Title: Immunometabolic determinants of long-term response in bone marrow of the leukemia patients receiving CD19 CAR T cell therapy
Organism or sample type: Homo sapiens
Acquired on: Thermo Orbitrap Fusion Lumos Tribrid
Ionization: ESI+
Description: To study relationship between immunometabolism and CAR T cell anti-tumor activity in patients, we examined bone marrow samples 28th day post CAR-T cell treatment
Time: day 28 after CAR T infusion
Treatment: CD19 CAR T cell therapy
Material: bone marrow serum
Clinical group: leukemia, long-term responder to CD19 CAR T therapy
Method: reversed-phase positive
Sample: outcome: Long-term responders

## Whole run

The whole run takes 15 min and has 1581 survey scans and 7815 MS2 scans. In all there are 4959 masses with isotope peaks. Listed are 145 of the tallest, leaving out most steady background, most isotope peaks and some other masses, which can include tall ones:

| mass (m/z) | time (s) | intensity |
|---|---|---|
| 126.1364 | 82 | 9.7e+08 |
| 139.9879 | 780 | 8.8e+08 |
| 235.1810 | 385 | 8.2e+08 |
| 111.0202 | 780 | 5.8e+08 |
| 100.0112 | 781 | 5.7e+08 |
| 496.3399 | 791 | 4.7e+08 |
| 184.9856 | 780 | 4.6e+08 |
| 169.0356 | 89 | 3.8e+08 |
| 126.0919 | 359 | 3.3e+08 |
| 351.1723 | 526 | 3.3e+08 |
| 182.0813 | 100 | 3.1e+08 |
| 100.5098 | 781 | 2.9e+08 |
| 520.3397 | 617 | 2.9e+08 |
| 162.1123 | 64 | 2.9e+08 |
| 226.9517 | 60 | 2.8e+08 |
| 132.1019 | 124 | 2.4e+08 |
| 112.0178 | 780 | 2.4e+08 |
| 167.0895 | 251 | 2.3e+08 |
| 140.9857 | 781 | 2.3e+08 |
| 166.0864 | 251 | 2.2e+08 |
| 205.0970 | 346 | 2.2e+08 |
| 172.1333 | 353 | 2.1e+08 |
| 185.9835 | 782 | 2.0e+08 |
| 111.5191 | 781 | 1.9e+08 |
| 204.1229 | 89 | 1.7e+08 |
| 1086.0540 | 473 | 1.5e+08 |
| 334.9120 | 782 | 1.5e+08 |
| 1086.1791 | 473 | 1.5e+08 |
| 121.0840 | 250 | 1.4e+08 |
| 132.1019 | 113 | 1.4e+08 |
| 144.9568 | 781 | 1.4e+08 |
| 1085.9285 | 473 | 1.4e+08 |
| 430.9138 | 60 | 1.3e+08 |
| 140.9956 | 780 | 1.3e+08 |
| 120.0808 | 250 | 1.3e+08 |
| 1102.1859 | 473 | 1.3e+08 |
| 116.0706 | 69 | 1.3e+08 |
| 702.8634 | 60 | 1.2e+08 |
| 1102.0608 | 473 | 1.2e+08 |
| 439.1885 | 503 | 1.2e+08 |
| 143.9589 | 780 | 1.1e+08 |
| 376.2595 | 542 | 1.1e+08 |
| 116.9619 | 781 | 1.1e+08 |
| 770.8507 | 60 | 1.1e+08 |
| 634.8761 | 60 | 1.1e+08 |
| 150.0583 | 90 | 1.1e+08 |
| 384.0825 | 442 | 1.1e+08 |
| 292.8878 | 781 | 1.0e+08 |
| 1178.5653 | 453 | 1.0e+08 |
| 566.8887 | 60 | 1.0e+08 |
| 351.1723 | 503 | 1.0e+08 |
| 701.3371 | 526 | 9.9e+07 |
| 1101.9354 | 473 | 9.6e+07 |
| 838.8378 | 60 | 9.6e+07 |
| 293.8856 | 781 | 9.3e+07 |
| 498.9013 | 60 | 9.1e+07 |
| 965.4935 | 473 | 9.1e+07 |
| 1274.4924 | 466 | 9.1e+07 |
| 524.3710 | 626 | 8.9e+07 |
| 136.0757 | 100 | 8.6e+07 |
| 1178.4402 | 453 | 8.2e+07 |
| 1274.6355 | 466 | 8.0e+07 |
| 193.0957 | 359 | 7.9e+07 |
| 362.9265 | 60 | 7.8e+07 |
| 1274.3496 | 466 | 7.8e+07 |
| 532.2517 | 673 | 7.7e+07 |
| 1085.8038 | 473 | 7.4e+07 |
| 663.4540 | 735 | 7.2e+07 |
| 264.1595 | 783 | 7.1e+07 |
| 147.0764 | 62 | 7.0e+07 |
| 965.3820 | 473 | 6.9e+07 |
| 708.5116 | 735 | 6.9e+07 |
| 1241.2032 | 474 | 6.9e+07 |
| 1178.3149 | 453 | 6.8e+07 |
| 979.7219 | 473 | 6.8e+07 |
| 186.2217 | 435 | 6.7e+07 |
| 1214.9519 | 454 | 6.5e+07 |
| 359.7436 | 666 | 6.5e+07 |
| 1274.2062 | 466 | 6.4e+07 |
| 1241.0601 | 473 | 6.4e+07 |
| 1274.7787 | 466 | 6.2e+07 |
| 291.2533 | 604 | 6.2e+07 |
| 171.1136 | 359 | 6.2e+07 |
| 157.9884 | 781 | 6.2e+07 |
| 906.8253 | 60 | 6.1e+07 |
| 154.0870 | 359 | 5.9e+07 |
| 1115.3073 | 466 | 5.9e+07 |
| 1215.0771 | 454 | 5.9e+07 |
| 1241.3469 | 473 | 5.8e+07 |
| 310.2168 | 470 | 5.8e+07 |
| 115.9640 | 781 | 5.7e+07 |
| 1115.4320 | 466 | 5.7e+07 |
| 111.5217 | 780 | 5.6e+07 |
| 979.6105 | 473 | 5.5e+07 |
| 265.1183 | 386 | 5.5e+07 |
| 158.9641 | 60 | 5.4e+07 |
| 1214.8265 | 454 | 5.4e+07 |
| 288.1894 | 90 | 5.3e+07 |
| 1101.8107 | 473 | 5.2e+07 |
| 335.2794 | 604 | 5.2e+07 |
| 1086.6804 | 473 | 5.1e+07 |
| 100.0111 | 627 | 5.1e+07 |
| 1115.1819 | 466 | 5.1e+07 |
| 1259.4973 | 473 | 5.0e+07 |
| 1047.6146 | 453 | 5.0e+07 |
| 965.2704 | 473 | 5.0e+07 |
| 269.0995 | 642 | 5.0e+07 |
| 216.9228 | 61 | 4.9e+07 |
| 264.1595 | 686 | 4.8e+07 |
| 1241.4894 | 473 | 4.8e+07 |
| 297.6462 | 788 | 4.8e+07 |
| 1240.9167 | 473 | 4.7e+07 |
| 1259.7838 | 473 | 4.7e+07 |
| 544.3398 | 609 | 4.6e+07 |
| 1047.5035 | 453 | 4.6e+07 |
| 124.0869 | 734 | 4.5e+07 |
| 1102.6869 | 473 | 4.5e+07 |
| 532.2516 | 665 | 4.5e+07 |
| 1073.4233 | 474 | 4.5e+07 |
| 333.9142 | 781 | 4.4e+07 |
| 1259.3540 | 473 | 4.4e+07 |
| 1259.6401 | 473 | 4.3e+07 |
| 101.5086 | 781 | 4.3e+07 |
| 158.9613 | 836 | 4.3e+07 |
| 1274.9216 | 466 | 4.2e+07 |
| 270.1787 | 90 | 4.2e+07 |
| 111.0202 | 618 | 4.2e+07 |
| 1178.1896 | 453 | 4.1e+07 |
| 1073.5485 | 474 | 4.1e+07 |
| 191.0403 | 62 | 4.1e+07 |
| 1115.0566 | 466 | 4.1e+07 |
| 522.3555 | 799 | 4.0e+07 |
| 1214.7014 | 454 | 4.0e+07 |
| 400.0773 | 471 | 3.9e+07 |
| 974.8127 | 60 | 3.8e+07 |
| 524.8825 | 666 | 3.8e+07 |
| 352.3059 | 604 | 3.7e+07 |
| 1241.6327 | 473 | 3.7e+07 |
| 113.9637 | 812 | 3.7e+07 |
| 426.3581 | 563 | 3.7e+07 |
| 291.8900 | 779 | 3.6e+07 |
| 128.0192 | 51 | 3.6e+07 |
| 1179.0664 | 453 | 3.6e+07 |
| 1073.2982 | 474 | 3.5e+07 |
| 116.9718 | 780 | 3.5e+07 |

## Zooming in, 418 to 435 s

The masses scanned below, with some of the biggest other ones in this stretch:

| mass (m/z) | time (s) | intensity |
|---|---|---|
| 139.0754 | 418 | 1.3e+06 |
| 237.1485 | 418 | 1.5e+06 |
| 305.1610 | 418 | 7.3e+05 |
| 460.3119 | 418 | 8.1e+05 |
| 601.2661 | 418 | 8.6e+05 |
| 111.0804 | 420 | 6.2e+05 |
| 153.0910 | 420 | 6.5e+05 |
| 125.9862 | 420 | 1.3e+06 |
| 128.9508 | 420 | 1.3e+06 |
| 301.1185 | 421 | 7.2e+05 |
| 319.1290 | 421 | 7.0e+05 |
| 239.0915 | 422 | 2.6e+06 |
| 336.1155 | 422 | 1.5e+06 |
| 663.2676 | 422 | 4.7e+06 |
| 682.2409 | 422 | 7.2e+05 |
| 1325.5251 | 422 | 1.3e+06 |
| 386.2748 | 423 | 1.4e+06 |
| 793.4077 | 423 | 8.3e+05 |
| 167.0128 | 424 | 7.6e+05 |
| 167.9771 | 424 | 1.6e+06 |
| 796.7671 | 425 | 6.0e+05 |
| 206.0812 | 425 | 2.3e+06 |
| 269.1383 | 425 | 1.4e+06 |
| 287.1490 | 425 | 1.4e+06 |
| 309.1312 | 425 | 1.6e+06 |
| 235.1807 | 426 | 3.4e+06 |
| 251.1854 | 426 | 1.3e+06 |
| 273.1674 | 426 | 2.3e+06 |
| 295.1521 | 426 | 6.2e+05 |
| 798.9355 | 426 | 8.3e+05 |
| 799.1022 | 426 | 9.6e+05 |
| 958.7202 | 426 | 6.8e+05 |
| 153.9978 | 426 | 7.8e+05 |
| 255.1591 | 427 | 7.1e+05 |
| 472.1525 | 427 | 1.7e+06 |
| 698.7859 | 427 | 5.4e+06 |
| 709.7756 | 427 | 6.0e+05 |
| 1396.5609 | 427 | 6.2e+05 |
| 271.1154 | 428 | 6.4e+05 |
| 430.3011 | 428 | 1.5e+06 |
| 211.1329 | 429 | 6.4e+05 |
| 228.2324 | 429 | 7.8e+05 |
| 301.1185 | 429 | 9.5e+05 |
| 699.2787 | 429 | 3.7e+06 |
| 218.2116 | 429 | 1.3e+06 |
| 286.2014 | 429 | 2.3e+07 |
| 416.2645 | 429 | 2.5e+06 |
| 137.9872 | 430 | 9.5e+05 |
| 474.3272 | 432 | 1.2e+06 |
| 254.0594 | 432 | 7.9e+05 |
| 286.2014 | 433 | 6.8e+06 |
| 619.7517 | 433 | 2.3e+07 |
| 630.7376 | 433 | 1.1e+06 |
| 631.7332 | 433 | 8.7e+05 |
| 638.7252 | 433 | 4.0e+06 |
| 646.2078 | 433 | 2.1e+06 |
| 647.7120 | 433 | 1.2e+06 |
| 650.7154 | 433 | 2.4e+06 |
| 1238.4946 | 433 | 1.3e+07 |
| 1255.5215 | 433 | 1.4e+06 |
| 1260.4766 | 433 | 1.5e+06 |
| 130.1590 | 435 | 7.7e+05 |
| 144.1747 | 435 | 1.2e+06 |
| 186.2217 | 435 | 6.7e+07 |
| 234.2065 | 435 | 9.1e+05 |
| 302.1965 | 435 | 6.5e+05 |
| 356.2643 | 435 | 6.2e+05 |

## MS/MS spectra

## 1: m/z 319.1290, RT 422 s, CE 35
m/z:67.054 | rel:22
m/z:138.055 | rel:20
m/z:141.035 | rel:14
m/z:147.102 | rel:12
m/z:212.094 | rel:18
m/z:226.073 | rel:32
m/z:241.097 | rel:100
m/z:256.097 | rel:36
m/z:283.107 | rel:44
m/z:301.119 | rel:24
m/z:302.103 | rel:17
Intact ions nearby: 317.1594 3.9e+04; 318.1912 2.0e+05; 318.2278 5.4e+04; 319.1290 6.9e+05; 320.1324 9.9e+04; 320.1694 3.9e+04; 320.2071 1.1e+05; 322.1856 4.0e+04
Ion C16H19N2O5+, likely [M+H]+ of C16H18N2O5; structure open.
Annotated peaks:
- 67.054: C5H7+
- 138.055: C7H8NO2+
- 212.094: C13H12N2O+•
- 226.073: C13H10N2O2+•
- 241.097: C14H13N2O2+ (loss of C2H6O3)
- 256.097: C15H14NO3+ (loss of CH5NO2)
- 283.107: C16H15N2O3+ (loss of 2 H2O)
Candidates for C16H18N2O5 [M+H]+, with the chance of each:
- C=CC1=C(C)C(=O)NC1(O)C=C1NC(=O)C(CCC(=O)O)=C1C (0.19)
- C=CC1=C(C)C(=O)NC1=CC1(O)NC(=O)C(CCC(=O)O)=C1C (0.08)
- C=CC1=C(C)C(O)(C=C2NC(=O)C(CCC(=O)O)=C2C)NC1=O (0.06)
- none of these (0.67)

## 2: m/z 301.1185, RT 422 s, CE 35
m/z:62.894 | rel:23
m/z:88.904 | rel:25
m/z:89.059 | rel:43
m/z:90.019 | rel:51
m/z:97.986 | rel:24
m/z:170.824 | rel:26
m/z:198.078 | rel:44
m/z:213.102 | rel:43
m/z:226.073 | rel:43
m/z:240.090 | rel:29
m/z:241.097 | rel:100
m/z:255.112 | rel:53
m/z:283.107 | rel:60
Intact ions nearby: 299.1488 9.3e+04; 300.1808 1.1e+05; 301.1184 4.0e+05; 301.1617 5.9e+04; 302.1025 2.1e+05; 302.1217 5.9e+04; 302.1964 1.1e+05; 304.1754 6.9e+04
Composition C16H17N2O4+; not identified further.
Annotated peaks:
- 90.019: C2H4NO3+
- 198.078: C12H10N2O+•
- 213.102: C13H13N2O+ (loss of C3H4O3)
- 226.073: C13H10N2O2+•
- 240.090: C14H12N2O2+•
- 241.097: C14H13N2O2+ (loss of C2H4O2)
- 255.112: C15H15N2O2+ (loss of CH2O2)
- 283.107: C16H15N2O3+ (loss of H2O)

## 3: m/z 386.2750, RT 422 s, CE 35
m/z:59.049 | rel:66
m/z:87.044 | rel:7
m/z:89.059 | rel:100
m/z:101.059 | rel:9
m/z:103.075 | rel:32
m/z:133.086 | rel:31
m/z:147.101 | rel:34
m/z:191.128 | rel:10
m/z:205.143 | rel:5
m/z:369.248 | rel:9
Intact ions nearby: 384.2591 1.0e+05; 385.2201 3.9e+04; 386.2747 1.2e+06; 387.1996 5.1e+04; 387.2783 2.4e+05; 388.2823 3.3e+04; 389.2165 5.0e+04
Ion C17H40NO8+, likely [M+NH4]+ of C17H36O8; structure open.
Annotated peaks:
- 59.049: C3H7O+
- 87.044: C4H7O2+
- 89.059: C4H9O2+
- 101.059: C5H9O2+
- 103.075: C5H11O2+
- 133.086: C6H13O3+
- 147.101: C7H15O3+
- 191.128: C9H19O4+
- 205.143: C10H21O4+
- 369.248: C17H37O8+ (loss of NH3)

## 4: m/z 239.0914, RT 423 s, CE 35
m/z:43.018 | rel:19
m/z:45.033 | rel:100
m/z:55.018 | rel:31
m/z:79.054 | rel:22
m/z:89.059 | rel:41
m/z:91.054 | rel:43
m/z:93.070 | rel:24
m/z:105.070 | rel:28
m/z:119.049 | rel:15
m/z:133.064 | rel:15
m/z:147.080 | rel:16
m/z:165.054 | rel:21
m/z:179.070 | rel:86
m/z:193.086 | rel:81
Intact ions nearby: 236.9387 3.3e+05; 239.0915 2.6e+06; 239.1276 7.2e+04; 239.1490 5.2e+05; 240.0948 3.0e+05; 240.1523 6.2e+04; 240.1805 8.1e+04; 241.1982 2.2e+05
Ion C12H15O5+, likely [M+H]+ of C12H14O5; structure open.
Annotated peaks:
- 43.018: C2H3O+
- 45.033: C2H5O+
- 55.018: C3H3O+
- 79.054: C6H7+
- 89.059: C4H9O2+
- 91.054: C7H7+
- 93.070: C7H9+
- 105.070: C8H9+
- 119.049: C8H7O+
- 133.064: C9H9O+
- 147.080: C10H11O+ (loss of C2H4O4)
- 165.054: C9H9O3+ (loss of C3H6O2)
- 179.070: C10H11O3+ (loss of C2H4O2)
- 193.086: C11H13O3+ (loss of CH2O2)
Candidates for C12H14O5 [M+H]+, with the chance of each:
- 3-carboxy-4-methyl-5-propylene-2-furanpropanoic acid, CC=Cc1oc(CCC(=O)O)c(C(=O)O)c1C (0.32)
- 3,4-dimethyl-5-carboxyethyl-2-furanacrylic acid, Cc1c(C=CC(=O)O)oc(CCC(=O)O)c1C (0.11)
- CC1OC(=O)CCC12CC1CC2C(=O)OC1=O (0.05)
- none of these (0.52)

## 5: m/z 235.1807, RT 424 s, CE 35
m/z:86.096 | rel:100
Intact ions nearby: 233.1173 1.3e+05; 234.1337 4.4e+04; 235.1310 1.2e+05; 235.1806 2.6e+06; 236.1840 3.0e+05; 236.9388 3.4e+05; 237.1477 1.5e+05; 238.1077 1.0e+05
Ion C14H23N2O+, likely [M+H]+ of C14H22N2O; structure open.
Annotated peaks:
- 86.096: C5H12N+

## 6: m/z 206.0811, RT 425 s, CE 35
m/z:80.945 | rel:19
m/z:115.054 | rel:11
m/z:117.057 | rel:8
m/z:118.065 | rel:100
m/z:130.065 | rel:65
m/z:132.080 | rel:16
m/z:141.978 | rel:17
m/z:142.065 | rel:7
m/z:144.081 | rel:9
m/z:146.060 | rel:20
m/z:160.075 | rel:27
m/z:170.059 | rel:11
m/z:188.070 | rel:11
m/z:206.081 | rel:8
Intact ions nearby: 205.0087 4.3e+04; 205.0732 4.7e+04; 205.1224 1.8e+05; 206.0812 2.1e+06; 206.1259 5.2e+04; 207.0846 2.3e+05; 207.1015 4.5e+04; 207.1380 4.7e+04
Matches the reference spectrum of Indolelactic acid. Formula C11H11NO3, ion [M+H]+, structure O=C(O)C(O)Cc1c[nH]c2ccccc12.
Annotated peaks:
- 115.054: C9H7+ (loss of C2H5NO3)
- 118.065: C8H8N+ (piece *c1c[nH]c2ccccc12)
- 130.065: C9H8N+ indolylmethyl (quinolinium)
- 132.080: C9H10N+ (piece *Cc1c[nH]c2ccccc12)
- 142.065: C10H8N+ (loss of CH2O2 + H2O)
- 144.081: C10H10N+ (loss of CH2O3)
- 146.060: C9H8NO+ (loss of C2H4O2)
- 160.075: C10H10NO+ (loss of CH2O2)
- 170.059: C11H8NO+ (loss of 2 H2O)
- 188.070: C11H10NO2+ (loss of H2O)
- 206.081: precursor

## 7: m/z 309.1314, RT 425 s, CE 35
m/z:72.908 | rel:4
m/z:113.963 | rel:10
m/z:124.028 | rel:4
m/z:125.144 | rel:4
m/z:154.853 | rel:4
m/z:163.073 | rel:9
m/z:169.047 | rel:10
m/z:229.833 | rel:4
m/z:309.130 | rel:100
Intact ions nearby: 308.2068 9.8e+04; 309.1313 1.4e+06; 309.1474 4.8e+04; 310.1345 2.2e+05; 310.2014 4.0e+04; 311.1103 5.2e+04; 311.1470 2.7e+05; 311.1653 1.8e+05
Composition C14H22NaO6+; not identified further. This ion alone may not settle the call.

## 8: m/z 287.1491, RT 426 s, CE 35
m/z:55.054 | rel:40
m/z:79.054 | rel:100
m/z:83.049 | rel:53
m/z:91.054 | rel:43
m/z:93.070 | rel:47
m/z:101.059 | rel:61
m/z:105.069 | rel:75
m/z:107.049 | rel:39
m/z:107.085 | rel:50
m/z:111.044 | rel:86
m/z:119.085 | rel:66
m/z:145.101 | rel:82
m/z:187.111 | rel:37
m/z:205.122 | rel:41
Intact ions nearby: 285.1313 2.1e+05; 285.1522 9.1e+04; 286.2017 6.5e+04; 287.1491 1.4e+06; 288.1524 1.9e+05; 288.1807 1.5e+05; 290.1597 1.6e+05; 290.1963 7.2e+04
Ion C14H23O6+, likely [M+H]+ of C14H22O6; structure open.
Annotated peaks:
- 55.054: C4H7+
- 79.054: C6H7+
- 83.049: C5H7O+
- 91.054: C7H7+
- 93.070: C7H9+
- 101.059: C5H9O2+
- 105.069: C8H9+
- 107.049: C7H7O+
- 107.085: C8H11+
- 111.044: C6H7O2+
- 119.085: C9H11+
- 145.101: C11H13+
- 187.111: C13H15O+
- 205.122: C13H17O2+

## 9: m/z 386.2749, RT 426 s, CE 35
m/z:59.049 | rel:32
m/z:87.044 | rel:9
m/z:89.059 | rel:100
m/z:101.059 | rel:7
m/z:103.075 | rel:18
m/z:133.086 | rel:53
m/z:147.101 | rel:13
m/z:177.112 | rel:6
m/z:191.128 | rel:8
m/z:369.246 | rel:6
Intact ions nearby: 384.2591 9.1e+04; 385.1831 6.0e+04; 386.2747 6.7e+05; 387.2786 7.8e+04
Ion C17H40NO8+, likely [M+NH4]+ of C17H36O8; structure open.
Annotated peaks:
- 59.049: C3H7O+
- 87.044: C4H7O2+
- 89.059: C4H9O2+
- 101.059: C5H9O2+
- 103.075: C5H11O2+
- 133.086: C6H13O3+
- 147.101: C7H15O3+
- 177.112: C8H17O4+
- 191.128: C9H19O4+
- 369.246: C17H37O8+ (loss of NH3)

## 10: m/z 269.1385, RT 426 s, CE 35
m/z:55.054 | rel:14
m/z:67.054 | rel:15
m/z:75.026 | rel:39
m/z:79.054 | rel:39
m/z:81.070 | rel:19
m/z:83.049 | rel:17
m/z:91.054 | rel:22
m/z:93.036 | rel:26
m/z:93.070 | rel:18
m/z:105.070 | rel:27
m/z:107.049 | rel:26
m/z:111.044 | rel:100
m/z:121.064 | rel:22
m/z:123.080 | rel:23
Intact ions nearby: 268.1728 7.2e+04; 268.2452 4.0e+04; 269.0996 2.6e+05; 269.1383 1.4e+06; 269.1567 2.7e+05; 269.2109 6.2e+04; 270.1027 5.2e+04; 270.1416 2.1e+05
Appears at about the same time as scan 8, and together they fit one molecule, C14H22O6, as [M+H]+ there and [M+H-H2O]+ here. So this ion is probably C14H21O5+.
Annotated peaks:
- 55.054: C4H7+
- 67.054: C5H7+
- 79.054: C6H7+
- 81.070: C6H9+
- 83.049: C5H7O+
- 91.054: C7H7+
- 93.070: C7H9+
- 105.070: C8H9+
- 107.049: C7H7O+
- 111.044: C6H7O2+
- 121.064: C8H9O+
- 123.080: C8H11O+

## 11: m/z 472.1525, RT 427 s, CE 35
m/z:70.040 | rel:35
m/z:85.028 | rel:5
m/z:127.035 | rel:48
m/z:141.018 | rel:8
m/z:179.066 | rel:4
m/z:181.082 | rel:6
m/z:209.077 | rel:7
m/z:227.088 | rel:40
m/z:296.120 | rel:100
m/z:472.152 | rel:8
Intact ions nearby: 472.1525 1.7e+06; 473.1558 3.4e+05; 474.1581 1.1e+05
Ion C20H24F2N3O8+, likely [M+H]+ of C20H23F2N3O8; structure open.
Annotated peaks:
- 85.028: C4H5O2+
- 227.088: C12H13F2O2+
- 472.152: precursor
Candidates for C20H23F2N3O8 [M+H]+, with the chance of each:
- O=C(O)C1OC(OCC2COC(Cn3cncn3)(c3ccc(F)cc3F)C2)C(O)C(O)C1O (in silico) (0.21)
- none of these (0.79)

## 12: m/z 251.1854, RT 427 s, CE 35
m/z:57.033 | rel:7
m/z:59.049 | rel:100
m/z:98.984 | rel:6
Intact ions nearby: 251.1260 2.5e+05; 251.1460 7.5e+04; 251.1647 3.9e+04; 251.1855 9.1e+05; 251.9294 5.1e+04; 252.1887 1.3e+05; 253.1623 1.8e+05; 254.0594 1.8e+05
[M+H]+ of C12H26O5; best candidate, uncertain: Tetrapropylene glycol, CC(O)COC(C)COC(C)COC(C)CO.
Annotated peaks:
- 57.033: C3H5O+
- 59.049: C3H7O+
Candidates for C12H26O5 [M+H]+, with the chance of each:
- Tetrapropylene glycol, CC(O)COC(C)COC(C)COC(C)CO (0.51)
- CC(O)COCC(C)OC(C)COCC(C)O (0.07)
- 1-[2-[2-(2-hydroxypropoxy)propoxy]propoxy]propan-2-ol, CC(O)COCC(C)OCC(C)OCC(C)O (0.06)
- 3-[3-[3-(3-hydroxypropoxy)propoxy]propoxy]propan-1-ol, OCCCOCCCOCCCOCCCO (0.04)
- none of these (0.32)

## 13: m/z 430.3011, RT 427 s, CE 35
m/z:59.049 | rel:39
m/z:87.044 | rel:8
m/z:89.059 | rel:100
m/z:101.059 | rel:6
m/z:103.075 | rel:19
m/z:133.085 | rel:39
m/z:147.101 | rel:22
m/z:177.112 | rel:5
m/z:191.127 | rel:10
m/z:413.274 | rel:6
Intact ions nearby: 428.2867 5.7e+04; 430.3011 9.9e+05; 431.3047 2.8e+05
Ion C19H44NO9+, likely [M+NH4]+ of C19H40O9; structure open.
Annotated peaks:
- 59.049: C3H7O+
- 87.044: C4H7O2+
- 89.059: C4H9O2+
- 101.059: C5H9O2+
- 103.075: C5H11O2+
- 133.085: C6H13O3+
- 147.101: C7H15O3+
- 177.112: C8H17O4+
- 191.127: C9H19O4+
- 413.274: C19H41O9+ (loss of NH3)

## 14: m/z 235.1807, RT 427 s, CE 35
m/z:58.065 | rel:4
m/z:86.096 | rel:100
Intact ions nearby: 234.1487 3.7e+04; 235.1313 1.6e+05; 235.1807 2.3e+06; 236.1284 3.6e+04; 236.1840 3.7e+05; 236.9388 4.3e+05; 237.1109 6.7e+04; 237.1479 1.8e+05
Ion C14H23N2O+, likely [M+H]+ of C14H22N2O; structure open.
Annotated peaks:
- 58.065: C3H8N+
- 86.096: C5H12N+

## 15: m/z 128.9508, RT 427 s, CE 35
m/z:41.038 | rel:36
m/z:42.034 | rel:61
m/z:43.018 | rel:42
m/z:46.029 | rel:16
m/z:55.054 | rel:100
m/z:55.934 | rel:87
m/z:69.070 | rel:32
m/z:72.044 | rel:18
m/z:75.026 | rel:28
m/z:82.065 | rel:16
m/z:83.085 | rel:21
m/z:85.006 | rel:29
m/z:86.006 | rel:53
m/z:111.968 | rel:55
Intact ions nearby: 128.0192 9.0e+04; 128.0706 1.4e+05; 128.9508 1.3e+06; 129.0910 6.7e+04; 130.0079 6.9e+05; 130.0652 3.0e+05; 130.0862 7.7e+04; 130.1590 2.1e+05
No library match. No formula scored well.

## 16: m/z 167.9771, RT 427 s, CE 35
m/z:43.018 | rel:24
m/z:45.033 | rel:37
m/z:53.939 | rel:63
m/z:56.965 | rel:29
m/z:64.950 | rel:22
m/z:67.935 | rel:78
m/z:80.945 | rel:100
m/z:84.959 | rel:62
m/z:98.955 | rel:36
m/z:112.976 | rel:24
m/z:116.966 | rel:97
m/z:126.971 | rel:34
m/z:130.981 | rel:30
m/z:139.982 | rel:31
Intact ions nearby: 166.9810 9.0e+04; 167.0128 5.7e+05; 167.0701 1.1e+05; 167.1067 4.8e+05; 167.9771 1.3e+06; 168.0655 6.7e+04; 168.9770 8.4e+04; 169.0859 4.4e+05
Likely inorganic or metal-containing ion.

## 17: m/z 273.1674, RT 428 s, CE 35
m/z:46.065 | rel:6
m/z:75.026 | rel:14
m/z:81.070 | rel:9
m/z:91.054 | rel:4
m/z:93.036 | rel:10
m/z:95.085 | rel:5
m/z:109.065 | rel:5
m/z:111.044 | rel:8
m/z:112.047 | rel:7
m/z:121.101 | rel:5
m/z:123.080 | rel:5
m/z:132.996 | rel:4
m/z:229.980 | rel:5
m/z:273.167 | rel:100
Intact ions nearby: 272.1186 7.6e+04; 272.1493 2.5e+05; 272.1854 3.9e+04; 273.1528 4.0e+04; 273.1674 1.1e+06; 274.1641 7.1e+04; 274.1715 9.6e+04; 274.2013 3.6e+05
Appears at about the same time as scan 12, and the two masses fit one molecule, C12H26O5, as [M+H]+ there and [M+Na]+ here. The ion is then C12H26NaO5+.
Annotated peaks:
- 81.070: C6H9+
- 91.054: C7H7+
- 95.085: C7H11+
- 109.065: C7H9O+
- 111.044: C6H7O2+
- 121.101: C9H13+
- 123.080: C8H11O+
- 273.167: precursor

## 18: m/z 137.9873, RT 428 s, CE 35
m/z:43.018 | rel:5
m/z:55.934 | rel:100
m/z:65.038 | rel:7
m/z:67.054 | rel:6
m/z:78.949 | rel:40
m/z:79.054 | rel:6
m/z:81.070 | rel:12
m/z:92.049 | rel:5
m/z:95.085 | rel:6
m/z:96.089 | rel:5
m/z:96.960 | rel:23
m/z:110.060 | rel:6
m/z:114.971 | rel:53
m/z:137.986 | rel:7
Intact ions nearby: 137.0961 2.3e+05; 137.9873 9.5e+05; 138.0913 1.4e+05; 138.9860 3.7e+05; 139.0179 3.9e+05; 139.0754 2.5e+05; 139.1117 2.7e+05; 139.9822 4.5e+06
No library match. No formula scored well. Low-mass fragments fit 43.018 C2H3O+.

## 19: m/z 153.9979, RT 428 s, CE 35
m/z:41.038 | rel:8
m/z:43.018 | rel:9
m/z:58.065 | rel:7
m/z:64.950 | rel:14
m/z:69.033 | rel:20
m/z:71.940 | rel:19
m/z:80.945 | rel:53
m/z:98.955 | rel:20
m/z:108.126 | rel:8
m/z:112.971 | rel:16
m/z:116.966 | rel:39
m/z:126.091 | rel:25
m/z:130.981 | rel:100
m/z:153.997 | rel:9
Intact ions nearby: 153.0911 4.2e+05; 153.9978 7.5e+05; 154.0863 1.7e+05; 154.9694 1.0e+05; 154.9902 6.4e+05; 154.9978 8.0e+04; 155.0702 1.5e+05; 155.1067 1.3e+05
Likely inorganic or metal-containing ion.

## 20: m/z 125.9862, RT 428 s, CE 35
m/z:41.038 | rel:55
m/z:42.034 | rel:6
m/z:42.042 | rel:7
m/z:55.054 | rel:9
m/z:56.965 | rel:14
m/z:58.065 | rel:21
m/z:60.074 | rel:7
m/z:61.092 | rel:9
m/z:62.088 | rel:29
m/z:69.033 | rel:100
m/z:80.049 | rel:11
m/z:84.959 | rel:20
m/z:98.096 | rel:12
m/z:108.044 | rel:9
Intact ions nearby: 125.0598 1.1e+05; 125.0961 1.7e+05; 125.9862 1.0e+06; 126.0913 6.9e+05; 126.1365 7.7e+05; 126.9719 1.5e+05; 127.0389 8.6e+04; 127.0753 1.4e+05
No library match. No formula scored well. The spectrum may be mixed.

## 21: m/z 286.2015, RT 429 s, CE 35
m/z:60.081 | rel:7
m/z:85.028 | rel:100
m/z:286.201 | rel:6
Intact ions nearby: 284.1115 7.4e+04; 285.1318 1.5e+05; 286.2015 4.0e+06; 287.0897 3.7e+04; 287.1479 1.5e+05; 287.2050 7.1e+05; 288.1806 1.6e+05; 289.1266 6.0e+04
Composition C15H28NO4+; not identified further.
Annotated peaks:
- 60.081: C3H10N+
- 85.028: C4H5O2+
- 286.201: precursor

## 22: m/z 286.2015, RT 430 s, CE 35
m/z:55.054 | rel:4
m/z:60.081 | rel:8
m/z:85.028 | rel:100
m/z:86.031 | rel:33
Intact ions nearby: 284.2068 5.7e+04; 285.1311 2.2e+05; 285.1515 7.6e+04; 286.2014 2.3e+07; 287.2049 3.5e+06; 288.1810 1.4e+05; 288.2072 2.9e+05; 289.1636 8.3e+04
Fragments are those of a acylcarnitine. Mass fits CAR 8:1, C15H27NO4, as [M+H]+. Double-bond position and branching are not determined.
Annotated peaks:
- 55.054: C4H7+
- 60.081: C3H10N+
- 85.028: C4H5O2+

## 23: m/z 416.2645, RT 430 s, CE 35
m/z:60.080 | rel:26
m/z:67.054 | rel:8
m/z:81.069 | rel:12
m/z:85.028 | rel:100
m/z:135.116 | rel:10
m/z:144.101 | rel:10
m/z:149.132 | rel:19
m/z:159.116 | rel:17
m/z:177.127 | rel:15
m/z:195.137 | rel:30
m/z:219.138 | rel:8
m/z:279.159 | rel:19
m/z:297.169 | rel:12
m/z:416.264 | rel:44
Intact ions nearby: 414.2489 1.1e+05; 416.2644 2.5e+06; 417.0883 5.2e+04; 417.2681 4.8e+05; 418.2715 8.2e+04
Composition C21H38NO7+; not identified further.
Annotated peaks:
- 60.080: C3H10N+
- 67.054: C5H7+
- 81.069: C6H9+
- 85.028: C4H5O2+
- 135.116: C10H15+
- 144.101: C7H14NO2+
- 149.132: C11H17+
- 159.116: C12H15+
- 177.127: C12H17O+
- 195.137: C12H19O2+
- 219.138: C14H19O2+
- 297.169: C16H25O5+
- 416.264: precursor

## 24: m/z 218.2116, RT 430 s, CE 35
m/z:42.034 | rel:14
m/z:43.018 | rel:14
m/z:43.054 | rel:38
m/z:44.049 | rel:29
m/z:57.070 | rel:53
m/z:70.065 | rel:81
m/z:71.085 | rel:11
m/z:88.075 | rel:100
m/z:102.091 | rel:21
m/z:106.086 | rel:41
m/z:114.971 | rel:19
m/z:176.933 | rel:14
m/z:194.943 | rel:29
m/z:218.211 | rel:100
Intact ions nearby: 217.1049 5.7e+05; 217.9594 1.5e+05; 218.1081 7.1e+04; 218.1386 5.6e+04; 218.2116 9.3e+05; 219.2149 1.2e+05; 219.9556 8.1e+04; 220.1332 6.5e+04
Composition C12H28NO2+; not identified further.
Annotated peaks:
- 42.034: C2H4N+
- 43.018: C2H3O+
- 43.054: C3H7+
- 44.049: C2H6N+
- 57.070: C4H9+
- 70.065: C4H8N+
- 71.085: C5H11+
- 88.075: C4H10NO+
- 102.091: C5H12NO+
- 106.086: C4H12NO2+
- 218.211: precursor

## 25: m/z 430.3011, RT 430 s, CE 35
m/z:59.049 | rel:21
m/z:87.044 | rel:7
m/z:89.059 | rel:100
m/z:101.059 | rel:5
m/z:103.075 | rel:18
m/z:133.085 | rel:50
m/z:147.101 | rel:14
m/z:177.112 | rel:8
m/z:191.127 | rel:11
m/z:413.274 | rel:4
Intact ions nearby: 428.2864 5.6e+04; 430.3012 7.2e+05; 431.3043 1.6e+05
Ion C19H44NO9+, likely [M+NH4]+ of C19H40O9; structure open.
Annotated peaks:
- 59.049: C3H7O+
- 87.044: C4H7O2+
- 89.059: C4H9O2+
- 101.059: C5H9O2+
- 103.075: C5H11O2+
- 133.085: C6H13O3+
- 147.101: C7H15O3+
- 177.112: C8H17O4+
- 191.127: C9H19O4+
- 413.274: C19H41O9+ (loss of NH3)

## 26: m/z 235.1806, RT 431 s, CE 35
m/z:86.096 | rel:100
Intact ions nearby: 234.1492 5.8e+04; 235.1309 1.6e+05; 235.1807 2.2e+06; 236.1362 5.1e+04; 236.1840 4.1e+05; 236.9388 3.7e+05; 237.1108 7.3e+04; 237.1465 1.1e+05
Ion C14H23N2O+, likely [M+H]+ of C14H22N2O; structure open.
Annotated peaks:
- 86.096: C5H12N+

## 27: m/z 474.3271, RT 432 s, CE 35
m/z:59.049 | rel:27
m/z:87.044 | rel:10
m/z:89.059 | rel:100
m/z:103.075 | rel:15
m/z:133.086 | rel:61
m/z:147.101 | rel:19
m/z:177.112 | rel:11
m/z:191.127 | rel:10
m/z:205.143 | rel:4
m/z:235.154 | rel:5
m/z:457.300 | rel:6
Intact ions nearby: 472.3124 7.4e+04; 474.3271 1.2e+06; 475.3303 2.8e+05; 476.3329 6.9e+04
Ion C21H48NO10+, likely [M+NH4]+ of C21H44O10; structure open.
Annotated peaks:
- 59.049: C3H7O+
- 87.044: C4H7O2+
- 89.059: C4H9O2+
- 103.075: C5H11O2+
- 133.086: C6H13O3+
- 147.101: C7H15O3+
- 177.112: C8H17O4+
- 191.127: C9H19O4+
- 205.143: C10H21O4+
- 235.154: C11H23O5+
- 457.300: C21H45O10+ (loss of NH3)
Candidates for C21H44O10 [M+NH4]+, with the chance of each:
- CCOCCOCCOCCOCCOCCOCCOCCOCCOCCOC (0.12)
- none of these (0.88)

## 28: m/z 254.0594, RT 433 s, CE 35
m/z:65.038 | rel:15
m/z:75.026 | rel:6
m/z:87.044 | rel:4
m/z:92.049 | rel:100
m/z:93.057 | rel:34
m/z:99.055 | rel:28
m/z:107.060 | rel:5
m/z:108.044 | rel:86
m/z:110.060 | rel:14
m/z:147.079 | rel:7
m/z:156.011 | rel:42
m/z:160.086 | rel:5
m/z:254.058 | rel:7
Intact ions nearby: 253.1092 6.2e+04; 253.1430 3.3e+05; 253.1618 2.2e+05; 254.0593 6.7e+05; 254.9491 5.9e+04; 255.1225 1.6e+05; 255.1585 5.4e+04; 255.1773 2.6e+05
Ion C10H12N3O3S+, likely [M+H]+ of C10H11N3O3S; structure open.
Annotated peaks:
- 65.038: C5H5+
- 75.026: C3H7S+
- 87.044: C4H7O2+
- 92.049: C6H6N+
- 93.057: C6H7N+•
- 99.055: C4H7N2O+
- 107.060: C6H7N2+
- 108.044: C6H6NO+
- 110.060: C6H8NO+
- 156.011: C6H6NO2S+ (loss of C4H6N2O)
- 160.086: C9H10N3+ (loss of CH2O3S)
- 254.058: precursor

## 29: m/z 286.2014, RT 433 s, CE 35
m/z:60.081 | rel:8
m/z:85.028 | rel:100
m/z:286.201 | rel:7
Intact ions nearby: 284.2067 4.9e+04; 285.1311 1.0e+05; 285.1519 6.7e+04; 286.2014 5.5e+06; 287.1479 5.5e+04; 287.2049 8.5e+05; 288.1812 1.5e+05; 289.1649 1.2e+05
Composition C15H28NO4+; not identified further. Likely class: Fatty Acyls.
Annotated peaks:
- 60.081: C3H10N+
- 85.028: C4H5O2+
- 286.201: precursor

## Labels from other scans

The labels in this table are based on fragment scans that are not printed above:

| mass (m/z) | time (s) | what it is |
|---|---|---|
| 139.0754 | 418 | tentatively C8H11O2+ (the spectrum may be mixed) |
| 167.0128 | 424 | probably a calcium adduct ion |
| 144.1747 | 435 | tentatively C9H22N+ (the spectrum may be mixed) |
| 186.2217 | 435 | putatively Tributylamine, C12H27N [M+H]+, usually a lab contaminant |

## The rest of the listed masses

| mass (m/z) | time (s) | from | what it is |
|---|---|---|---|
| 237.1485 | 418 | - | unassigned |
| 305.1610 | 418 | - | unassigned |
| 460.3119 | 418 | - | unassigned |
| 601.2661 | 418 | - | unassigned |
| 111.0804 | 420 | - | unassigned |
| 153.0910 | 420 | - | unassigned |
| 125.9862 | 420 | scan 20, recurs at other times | unassigned (perhaps background, or a peak's tail) |
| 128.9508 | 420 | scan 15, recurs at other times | unassigned (perhaps background, or a peak's tail) |
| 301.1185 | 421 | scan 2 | C16H17N2O4+ |
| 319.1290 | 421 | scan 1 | probably C16H18N2O5 [M+H]+ |
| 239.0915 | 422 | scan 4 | probably C12H14O5 [M+H]+ |
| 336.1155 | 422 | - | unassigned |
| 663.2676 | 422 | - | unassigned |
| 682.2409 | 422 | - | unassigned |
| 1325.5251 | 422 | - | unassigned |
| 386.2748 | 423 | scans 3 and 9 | probably C17H36O8 [M+NH4]+ |
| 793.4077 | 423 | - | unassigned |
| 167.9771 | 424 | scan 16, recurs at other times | probably an inorganic or metal-containing ion (perhaps background, or a peak's tail) |
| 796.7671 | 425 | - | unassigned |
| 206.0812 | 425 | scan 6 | putatively Indolelactic acid, C11H11NO3 [M+H]+ |
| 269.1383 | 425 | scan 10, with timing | probably [M+H-H2O]+ of the molecule that gives 287.1490 (C14H22O6) |
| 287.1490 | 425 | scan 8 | probably C14H22O6 [M+H]+ |
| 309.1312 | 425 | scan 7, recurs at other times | probably C14H22NaO6+ (perhaps background, or a peak's tail) |
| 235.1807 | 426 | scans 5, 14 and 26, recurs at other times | probably C14H22N2O [M+H]+ (perhaps background, or a peak's tail) |
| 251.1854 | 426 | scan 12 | tentatively Tetrapropylene glycol, C12H26O5 [M+H]+, usually a lab contaminant |
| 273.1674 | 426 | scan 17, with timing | probably [M+Na]+ of the molecule that gives 251.1854 (tentatively Tetrapropylene glycol), usually a lab contaminant |
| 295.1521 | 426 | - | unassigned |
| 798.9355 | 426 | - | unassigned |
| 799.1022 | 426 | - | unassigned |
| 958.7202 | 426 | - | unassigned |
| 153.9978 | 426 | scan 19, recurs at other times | probably an inorganic or metal-containing ion (perhaps background, or a peak's tail) |
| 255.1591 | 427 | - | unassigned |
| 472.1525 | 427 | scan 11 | probably C20H23F2N3O8 [M+H]+ |
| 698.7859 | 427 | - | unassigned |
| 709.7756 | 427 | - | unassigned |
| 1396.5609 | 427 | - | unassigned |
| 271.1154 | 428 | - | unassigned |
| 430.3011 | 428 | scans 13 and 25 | probably C19H40O9 [M+NH4]+ |
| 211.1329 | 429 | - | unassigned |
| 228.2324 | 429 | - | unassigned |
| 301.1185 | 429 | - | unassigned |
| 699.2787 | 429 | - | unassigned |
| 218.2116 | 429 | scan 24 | C12H28NO2+ |
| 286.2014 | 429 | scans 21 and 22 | CAR 8:1, C15H27NO4 [M+H]+ |
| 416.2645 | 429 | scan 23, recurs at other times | C21H38NO7+ (perhaps background, or a peak's tail) |
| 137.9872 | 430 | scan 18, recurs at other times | unassigned (perhaps background, or a peak's tail) |
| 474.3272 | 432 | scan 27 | probably C21H44O10 [M+NH4]+ |
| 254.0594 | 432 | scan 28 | probably C10H11N3O3S [M+H]+ |
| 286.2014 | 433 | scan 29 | C15H28NO4+ |
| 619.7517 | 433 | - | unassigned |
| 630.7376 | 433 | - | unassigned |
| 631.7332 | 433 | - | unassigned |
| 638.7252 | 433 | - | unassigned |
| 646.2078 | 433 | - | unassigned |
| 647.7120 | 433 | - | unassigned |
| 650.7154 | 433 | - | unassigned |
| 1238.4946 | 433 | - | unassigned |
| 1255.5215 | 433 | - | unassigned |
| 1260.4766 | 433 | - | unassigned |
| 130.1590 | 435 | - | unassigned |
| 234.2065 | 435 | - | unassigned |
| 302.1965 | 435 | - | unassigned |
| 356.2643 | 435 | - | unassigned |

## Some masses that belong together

- At 425 s, 2 masses probably come from one molecule, C14H22O6: 287.1490 [M+H]+ and 269.1383 [M+H-H2O]+.
- At 426 s, 2 masses probably come from one molecule, tentatively Tetrapropylene glycol (C12H26O5), usually a lab contaminant: 251.1854 [M+H]+ and 273.1674 [M+Na]+.